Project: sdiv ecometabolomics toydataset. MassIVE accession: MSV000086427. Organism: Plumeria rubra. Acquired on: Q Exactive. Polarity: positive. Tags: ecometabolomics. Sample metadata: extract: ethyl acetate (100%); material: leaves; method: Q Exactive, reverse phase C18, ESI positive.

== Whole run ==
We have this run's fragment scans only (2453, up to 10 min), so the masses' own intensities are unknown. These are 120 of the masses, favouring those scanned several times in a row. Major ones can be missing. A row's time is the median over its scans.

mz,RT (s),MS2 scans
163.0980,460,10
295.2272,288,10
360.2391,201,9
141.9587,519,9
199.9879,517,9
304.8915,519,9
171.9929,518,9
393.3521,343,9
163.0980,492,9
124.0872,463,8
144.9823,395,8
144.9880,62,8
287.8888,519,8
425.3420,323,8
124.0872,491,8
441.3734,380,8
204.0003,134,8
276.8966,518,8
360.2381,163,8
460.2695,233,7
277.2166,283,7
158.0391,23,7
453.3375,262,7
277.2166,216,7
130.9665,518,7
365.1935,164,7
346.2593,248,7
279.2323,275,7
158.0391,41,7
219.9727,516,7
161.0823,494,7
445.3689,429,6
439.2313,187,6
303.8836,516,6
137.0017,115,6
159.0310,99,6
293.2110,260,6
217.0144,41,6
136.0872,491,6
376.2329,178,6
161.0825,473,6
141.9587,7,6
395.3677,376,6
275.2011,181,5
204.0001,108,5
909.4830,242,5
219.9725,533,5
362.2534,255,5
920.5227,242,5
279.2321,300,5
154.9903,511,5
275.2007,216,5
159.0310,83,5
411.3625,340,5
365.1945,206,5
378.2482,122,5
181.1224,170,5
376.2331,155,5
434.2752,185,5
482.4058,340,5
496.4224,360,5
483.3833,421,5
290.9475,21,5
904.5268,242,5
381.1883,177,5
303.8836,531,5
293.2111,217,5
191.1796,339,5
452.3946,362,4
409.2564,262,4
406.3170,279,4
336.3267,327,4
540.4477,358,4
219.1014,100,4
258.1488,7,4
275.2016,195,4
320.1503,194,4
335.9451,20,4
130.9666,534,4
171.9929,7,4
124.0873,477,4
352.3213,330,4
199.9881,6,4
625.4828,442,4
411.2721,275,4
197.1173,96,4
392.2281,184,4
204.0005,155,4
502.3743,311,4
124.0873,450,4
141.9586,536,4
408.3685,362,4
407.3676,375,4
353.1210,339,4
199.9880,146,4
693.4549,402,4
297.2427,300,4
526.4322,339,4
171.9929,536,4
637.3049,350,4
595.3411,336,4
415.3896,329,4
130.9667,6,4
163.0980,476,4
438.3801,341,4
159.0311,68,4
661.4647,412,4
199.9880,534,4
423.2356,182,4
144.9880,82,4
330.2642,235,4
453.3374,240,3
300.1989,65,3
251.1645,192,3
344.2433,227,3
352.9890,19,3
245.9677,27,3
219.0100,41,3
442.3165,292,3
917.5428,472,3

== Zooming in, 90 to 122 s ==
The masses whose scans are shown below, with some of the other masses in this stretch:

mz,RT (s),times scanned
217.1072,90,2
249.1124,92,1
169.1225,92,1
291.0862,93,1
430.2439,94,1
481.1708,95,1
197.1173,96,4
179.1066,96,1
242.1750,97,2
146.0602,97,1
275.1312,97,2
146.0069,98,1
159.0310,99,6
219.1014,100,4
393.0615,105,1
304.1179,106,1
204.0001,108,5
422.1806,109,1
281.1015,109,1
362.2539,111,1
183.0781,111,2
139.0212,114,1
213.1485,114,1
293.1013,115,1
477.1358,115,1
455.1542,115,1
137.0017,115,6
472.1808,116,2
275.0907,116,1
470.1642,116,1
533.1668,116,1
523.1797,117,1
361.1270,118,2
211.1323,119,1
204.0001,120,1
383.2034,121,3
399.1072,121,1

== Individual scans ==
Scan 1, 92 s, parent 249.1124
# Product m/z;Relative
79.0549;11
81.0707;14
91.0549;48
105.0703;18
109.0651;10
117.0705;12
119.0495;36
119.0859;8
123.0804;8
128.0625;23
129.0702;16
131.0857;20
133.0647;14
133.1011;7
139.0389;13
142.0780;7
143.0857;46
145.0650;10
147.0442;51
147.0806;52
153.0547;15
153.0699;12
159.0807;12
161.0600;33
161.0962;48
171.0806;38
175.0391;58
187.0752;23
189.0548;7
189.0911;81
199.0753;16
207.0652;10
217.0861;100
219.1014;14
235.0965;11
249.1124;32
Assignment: The ion is C14H17O4+. (p = 0.99).
Peaks:
79.0549 = C6H7+ (C8H10O4 lost)
81.0707 = C6H9+ (C8H8O4 lost)
91.0549 = C7H7+ (C7H10O4 lost)
105.0703 = C8H9+ (C6H8O4 lost)
109.0651 = C7H9O+ (C7H8O3 lost)
117.0705 = C9H9+ (C5H8O4 lost)
119.0495 = C8H7O+ (C6H10O3 lost)
119.0859 = C9H11+ (C5H6O4 lost)
123.0804 = C8H11O+ (C6H6O3 lost)
128.0625 = C10H8+•
129.0702 = C10H9+ (C4H8O4 lost)
131.0857 = C10H11+ (C4H6O4 lost)
133.0647 = C9H9O+ (C5H8O3 lost)
133.1011 = C10H13+ (C4H4O4 lost)
139.0389 = C7H7O3+ (C7H10O lost)
143.0857 = C11H11+ (C3H6O4 lost)
145.0650 = C10H9O+ (C4H8O3 lost)
147.0442 = C9H7O2+ (C5H10O2 lost)
147.0806 = C10H11O+ (C4H6O3 lost)
153.0547 = C8H9O3+ (C6H8O lost)
153.0699 = C12H9+
159.0807 = C11H11O+ (C3H6O3 lost)
161.0600 = C10H9O2+ (C4H8O2 lost)
161.0962 = C11H13O+ (C3H4O3 lost)
171.0806 = C12H11O+ (C2H6O3 lost)
175.0391 = C10H7O3+ (C4H10O lost)
187.0752 = C12H11O2+ (C2H6O2 lost)
189.0548 = C11H9O3+ (C3H8O lost)
189.0911 = C12H13O2+ (C2H4O2 lost)
199.0753 = C13H11O2+
207.0652 = C11H11O4+ (C3H6 lost)
217.0861 = C13H13O3+ (CH4O lost)
219.1014 = C13H15O3+ (CH2O lost)
235.0965 = C13H15O4+ (CH2 lost)
249.1124 = precursor

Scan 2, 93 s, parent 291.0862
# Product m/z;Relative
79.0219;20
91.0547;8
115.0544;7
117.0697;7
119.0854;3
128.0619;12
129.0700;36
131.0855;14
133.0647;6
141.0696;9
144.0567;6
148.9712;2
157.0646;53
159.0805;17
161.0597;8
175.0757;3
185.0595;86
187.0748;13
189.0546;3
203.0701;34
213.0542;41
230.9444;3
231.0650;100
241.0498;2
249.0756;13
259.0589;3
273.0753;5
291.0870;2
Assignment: C15H14O6, seen as [M+H]+. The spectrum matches Plumericin, C(C)=C1C(=O)OC23C=CC4C(C(=O)OC)=COC(OC12)C43 (MSI level 2).
Peaks:
91.0547 = C7H7+
115.0544 = C9H7+ (C6H8O6 lost)
117.0697 = C9H9+ (C6H6O6 lost)
119.0854 = C9H11+ (C6H4O6 lost)
128.0619 = C10H8+•
129.0700 = C10H9+ (C5H6O6 lost)
131.0855 = C10H11+ (C5H4O6 lost)
133.0647 = C9H9O+ (C6H6O5 lost)
141.0696 = C11H9+ (C4H6O6 lost)
157.0646 = C11H9O+ (C4H6O5 lost)
159.0805 = C11H11O+ (C4H4O5 lost)
161.0597 = C10H9O2+ (C5H6O4 lost)
175.0757 = C11H11O2+ (C4H4O4 lost)
185.0595 = C12H9O2+ (C3H6O4 lost)
187.0748 = C12H11O2+ (C3H4O4 lost)
189.0546 = C11H9O3+ (C4H6O3 lost)
203.0701 = C12H11O3+ (C3H4O3 lost)
213.0542 = C13H9O3+ (C2H6O3 lost)
231.0650 = C13H11O4+ from *C1=COC2OC3C(=CC)C(=O)OC34C=CC1C24
241.0498 = C14H9O4+
249.0756 = C13H13O5+ (C2H2O lost)
273.0753 = C15H13O5+ (H2O lost)
291.0870 = precursor

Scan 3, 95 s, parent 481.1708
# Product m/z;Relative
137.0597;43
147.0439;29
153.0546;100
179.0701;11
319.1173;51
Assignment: C23H29O11+; most likely C23H28O11 as [M+H]+. No structure assigned. (p = 1.00).
Peaks:
137.0597 = C8H9O2+
147.0439 = C9H7O2+
153.0546 = C8H9O3+
179.0701 = C10H11O3+
319.1173 = C17H19O6+ (C6H10O5 lost)

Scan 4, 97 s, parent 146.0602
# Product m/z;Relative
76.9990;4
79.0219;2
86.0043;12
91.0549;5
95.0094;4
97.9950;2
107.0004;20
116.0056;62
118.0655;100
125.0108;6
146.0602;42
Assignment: The ion is C9H8NO+. (p = 0.99).
Peaks:
91.0549 = C7H7+ (C2HNO lost)
118.0655 = C8H8N+ (CO lost)
146.0602 = precursor

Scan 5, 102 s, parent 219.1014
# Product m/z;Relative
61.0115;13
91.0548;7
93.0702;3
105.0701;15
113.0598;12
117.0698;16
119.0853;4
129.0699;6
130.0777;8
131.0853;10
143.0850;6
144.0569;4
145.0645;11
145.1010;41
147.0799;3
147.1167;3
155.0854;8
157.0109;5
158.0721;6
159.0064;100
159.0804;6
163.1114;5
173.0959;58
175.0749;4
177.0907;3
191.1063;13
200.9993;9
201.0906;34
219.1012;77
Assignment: The ion is C13H15O3+. (p = 1.00).
Peaks:
91.0548 = C7H7+ (C6H8O3 lost)
105.0701 = C8H9+ (C5H6O3 lost)
113.0598 = C6H9O2+ (C7H6O lost)
117.0698 = C9H9+ (C4H6O3 lost)
129.0699 = C10H9+ (C3H6O3 lost)
131.0853 = C10H11+ (C3H4O3 lost)
143.0850 = C11H11+ (C2H4O3 lost)
145.0645 = C10H9O+ (C3H6O2 lost)
145.1010 = C11H13+ (C2H2O3 lost)
155.0854 = C12H11+ (CH2O2 + H2O lost)
159.0804 = C11H11O+ (C2H4O2 lost)
163.1114 = C11H15O+ (C2O2 lost)
173.0959 = C12H13O+ (CH2O2 lost)
191.1063 = C12H15O2+ (CO lost)
201.0906 = C13H13O2+ (H2O lost)
219.1012 = precursor

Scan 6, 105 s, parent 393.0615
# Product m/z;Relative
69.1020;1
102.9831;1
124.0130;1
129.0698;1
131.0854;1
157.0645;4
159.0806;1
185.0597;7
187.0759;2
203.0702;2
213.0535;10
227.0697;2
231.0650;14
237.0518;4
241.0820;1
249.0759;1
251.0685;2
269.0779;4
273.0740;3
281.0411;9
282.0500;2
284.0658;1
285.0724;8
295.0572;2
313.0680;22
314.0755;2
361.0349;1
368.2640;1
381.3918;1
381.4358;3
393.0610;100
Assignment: Low-mass fragments fit 131.0854 C10H11+, 129.0698 C10H9+.

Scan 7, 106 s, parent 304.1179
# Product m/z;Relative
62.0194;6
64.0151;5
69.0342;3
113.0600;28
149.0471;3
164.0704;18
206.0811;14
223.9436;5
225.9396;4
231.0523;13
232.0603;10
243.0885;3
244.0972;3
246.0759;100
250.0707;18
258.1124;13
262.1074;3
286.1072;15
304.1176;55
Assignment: C16H18NO5+; most likely C16H17NO5 as [M+H]+. No structure assigned. (p = 0.80).
Possible structures for C16H17NO5 [M+H]+ (probability):
COc1cccc2c3c(c(=O)n(C)c12)C(=O)C(O)C(C)(C)O3 (in silico), p=0.07
COc1cccc2c(=O)c3c(n(C)c12)OC(C(C)(C)O)C3=O (in silico), p=0.07
other, p=0.86
Peaks:
113.0600 = C6H9O2+ (C10H9NO3 lost)
164.0704 = C9H10NO2+ (C7H8O3 lost)
206.0811 = C11H12NO3+ (C5H6O2 lost)
231.0523 = C12H9NO4+•
232.0603 = C12H10NO4+ (C4H8O lost)
246.0759 = C13H12NO4+ (C3H6O lost)
250.0707 = C12H12NO5+ (C4H6 lost)
258.1124 = C15H16NO3+ (CH2O2 lost)
286.1072 = C16H16NO4+ (H2O lost)
304.1176 = precursor

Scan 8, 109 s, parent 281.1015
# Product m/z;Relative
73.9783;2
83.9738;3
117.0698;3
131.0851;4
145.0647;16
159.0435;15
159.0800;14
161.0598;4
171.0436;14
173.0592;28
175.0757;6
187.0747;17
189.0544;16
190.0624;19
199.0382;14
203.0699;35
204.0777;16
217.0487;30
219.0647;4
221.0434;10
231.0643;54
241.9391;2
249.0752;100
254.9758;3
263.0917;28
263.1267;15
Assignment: C14H17O6+; most likely C14H16O6 as [M+H]+. No structure assigned. (p = 0.72).
Peaks:
145.0647 = C10H9O+ (C4H8O5 lost)
159.0435 = C10H7O2+ (C4H10O4 lost)
159.0800 = C11H11O+ (C3H6O5 lost)
161.0598 = C10H9O2+ (C4H8O4 lost)
171.0436 = C11H7O2+
173.0592 = C11H9O2+ (C3H8O4 lost)
175.0757 = C11H11O2+ (C3H6O4 lost)
187.0747 = C12H11O2+ (C2H6O4 lost)
189.0544 = C11H9O3+ (C3H8O3 lost)
190.0624 = C11H10O3+•
199.0382 = C12H7O3+
203.0699 = C12H11O3+ (C2H6O3 lost)
204.0777 = C12H12O3+•
217.0487 = C12H9O4+
219.0647 = C12H11O4+ (C2H6O2 lost)
231.0643 = C13H11O4+
249.0752 = C13H13O5+ (CH4O lost)
263.0917 = C14H15O5+ (H2O lost)

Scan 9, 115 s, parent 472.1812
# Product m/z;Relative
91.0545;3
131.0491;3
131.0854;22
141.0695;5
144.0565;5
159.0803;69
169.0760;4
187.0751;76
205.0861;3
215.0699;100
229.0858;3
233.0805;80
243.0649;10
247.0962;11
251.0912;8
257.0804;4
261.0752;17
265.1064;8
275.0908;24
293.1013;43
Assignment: C21H30NO11+; most likely C21H26O11 as [M+NH4]+. No structure assigned. (p = 0.94).
Peaks:
131.0854 = C10H11+
141.0695 = C11H9+
159.0803 = C11H11O+
187.0751 = C12H11O2+
215.0699 = C13H11O3+
233.0805 = C13H13O4+
243.0649 = C14H11O4+
247.0962 = C14H15O4+
251.0912 = C13H15O5+
257.0804 = C15H13O4+
261.0752 = C14H13O5+
265.1064 = C14H17O5+
275.0908 = C15H15O5+ (C6H15NO6 lost)
293.1013 = C15H17O6+ (C6H13NO5 lost)

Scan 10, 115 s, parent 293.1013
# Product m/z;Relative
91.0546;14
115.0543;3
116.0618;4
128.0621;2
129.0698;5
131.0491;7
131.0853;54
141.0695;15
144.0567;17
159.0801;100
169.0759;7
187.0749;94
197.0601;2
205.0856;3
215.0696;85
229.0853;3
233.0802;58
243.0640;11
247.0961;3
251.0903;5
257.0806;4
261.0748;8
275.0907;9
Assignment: The ion is C15H17O6+. (p = 0.99).
Peaks:
91.0546 = C7H7+
129.0698 = C10H9+ (C5H8O6 lost)
131.0491 = C9H7O+ (C6H10O5 lost)
131.0853 = C10H11+ (C5H6O6 lost)
141.0695 = C11H9+ (C4H8O6 lost)
144.0567 = C10H8O+•
159.0801 = C11H11O+ (C4H6O5 lost)
187.0749 = C12H11O2+ (C3H6O4 lost)
215.0696 = C13H11O3+ (C2H6O3 lost)
233.0802 = C13H13O4+ (C2H4O2 lost)
257.0806 = C15H13O4+ (2 H2O lost)
261.0748 = C14H13O5+ (CH4O lost)
275.0907 = C15H15O5+ (H2O lost)

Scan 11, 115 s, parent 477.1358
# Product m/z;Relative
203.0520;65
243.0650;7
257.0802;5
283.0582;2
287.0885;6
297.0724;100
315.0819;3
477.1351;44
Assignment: Comes out with scan 9, and the two masses fit one molecule, C21H26O11, as [M+NH4]+ there and [M+Na]+ here. That would make the ion C21H26NaO11+.
Peaks:
203.0520 = C6H12NaO6+
243.0650 = C14H11O4+
287.0885 = C14H16NaO5+ (C7H10O6 lost)
297.0724 = C15H14NaO5+ (C6H12O6 lost)
477.1351 = precursor

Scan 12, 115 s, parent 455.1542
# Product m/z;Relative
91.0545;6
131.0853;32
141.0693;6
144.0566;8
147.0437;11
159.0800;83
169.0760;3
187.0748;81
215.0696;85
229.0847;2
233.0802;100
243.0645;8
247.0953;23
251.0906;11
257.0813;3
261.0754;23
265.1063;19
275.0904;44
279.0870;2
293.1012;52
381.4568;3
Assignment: Appears at about the same time as scan 9, and together they fit one molecule, C21H26O11, as [M+NH4]+ there and [M+H]+ here. That would make the ion C21H27O11+.
Peaks:
91.0545 = C7H7+
131.0853 = C10H11+
141.0693 = C11H9+
147.0437 = C9H7O2+
159.0800 = C11H11O+
187.0748 = C12H11O2+
215.0696 = C13H11O3+
233.0802 = C13H13O4+
243.0645 = C14H11O4+
251.0906 = C13H15O5+
261.0754 = C14H13O5+ (C7H14O6 lost)
265.1063 = C14H17O5+ (C7H10O6 lost)
275.0904 = C15H15O5+ (C6H12O6 lost)
293.1012 = C15H17O6+ (C6H10O5 lost)

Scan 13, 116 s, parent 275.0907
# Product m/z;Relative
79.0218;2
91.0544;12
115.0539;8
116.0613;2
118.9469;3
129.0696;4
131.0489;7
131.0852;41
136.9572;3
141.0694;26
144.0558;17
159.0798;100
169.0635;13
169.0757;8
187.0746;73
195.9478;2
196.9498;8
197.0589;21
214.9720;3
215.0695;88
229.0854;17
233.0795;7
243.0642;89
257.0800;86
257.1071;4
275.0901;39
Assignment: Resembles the [M+H-H2O]+ spectrum of Plumericin (CC=C1C(=O)OC23C=CC4C(C(=O)OC)=COC(OC12)C43, m/z 273.0757); the precursor differs by +H2. That gives C15H15O5+. The scaffold is a hypothesis.
Peaks:
115.0539 = C9H7+ (C6H8O5 lost)
129.0696 = C10H9+ (C5H6O5 lost)
131.0852 = C10H11+ (C5H4O5 lost)
141.0694 = C11H9+ (C4H6O5 lost)
159.0798 = C11H11O+ (C4H4O4 lost)
187.0746 = C12H11O2+ (C3H4O3 lost)
215.0695 = C13H11O3+ (C2H4O2 lost)
229.0854 = C14H13O3+ (CH2O2 lost)
243.0642 = C14H11O4+ (CH4O lost)
257.0800 = C15H13O4+ (H2O lost)
275.0901 = precursor

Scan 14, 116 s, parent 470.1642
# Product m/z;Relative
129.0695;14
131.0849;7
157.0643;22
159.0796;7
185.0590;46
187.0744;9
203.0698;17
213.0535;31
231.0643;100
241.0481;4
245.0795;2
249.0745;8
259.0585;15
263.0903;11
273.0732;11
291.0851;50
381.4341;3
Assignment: Ranked ion formulas (unconfirmed): C19H29NNaO11+ 0.13. Low-mass fragments fit 131.0849 C10H11+, 129.0695 C10H9+.

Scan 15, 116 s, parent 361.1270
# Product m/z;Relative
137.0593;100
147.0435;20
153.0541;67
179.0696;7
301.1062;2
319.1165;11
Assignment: C19H21O7+; most likely C19H20O7 as [M+H]+. No structure assigned. (p = 0.73).
Peaks:
137.0593 = C8H9O2+
147.0435 = C9H7O2+
153.0541 = C8H9O3+
179.0696 = C10H11O3+ (C9H10O4 lost)
319.1165 = C17H19O6+ (C2H2O lost)

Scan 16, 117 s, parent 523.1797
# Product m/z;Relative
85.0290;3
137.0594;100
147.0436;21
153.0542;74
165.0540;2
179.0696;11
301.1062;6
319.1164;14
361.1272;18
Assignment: C25H31O12+; most likely C25H30O12 as [M+H]+. No structure assigned. (p = 0.96). Likely class: Flavonoids.
Peaks:
137.0594 = C8H9O2+
147.0436 = C9H7O2+
153.0542 = C8H9O3+
179.0696 = C10H11O3+
301.1062 = C17H17O5+
319.1164 = C17H19O6+
361.1272 = C19H21O7+ (C6H10O5 lost)

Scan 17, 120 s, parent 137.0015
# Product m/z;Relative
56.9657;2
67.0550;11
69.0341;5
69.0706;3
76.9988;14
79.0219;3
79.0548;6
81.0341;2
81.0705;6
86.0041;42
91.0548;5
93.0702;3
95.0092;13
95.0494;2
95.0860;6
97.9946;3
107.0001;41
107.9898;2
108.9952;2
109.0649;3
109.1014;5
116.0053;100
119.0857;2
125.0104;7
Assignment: Low-mass fragments fit 69.0341 C4H5O+.

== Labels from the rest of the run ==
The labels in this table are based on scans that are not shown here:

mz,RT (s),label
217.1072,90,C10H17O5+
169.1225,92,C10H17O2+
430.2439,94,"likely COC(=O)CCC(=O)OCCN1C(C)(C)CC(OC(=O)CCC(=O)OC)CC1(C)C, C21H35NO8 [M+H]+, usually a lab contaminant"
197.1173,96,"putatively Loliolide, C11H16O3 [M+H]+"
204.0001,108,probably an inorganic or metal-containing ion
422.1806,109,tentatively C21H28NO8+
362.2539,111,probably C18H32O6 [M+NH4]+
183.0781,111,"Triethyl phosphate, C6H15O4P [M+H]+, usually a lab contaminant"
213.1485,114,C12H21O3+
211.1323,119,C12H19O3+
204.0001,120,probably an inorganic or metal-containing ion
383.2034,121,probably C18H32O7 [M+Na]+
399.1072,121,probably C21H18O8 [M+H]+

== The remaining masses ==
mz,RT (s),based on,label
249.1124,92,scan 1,C14H17O4+
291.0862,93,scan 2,"putatively Plumericin, C15H14O6 [M+H]+"
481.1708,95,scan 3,probably C23H28O11 [M+H]+
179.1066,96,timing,probably [M+H-H2O]+ of the molecule that gives 197.1173 (putatively Loliolide)
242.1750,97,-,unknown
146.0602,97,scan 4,C9H8NO+
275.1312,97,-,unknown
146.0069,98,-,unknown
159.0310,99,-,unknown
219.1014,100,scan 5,C13H15O3+
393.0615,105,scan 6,unknown
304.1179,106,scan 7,probably C16H17NO5 [M+H]+
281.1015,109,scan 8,probably C14H16O6 [M+H]+
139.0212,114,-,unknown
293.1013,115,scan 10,C15H17O6+
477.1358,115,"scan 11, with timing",probably [M+Na]+ of the molecule that gives 472.1808 (C21H26O11)
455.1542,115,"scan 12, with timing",probably [M+H]+ of the molecule that gives 472.1808 (C21H26O11)
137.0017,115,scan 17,unknown
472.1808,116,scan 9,probably C21H26O11 [M+NH4]+
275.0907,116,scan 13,C15H15O5+
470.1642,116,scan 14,unknown
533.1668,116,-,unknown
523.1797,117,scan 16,probably C25H30O12 [M+H]+
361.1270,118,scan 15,probably C19H20O7 [M+H]+

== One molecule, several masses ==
- At 96 s, 2 masses probably come from one molecule, putatively Loliolide (C11H16O3): 197.1173 [M+H]+ and 179.1066 [M+H-H2O]+.
- At 116 s, 3 masses probably come from one molecule, C21H26O11: 472.1808 [M+NH4]+, 455.1542 [M+H]+ and 477.1358 [M+Na]+.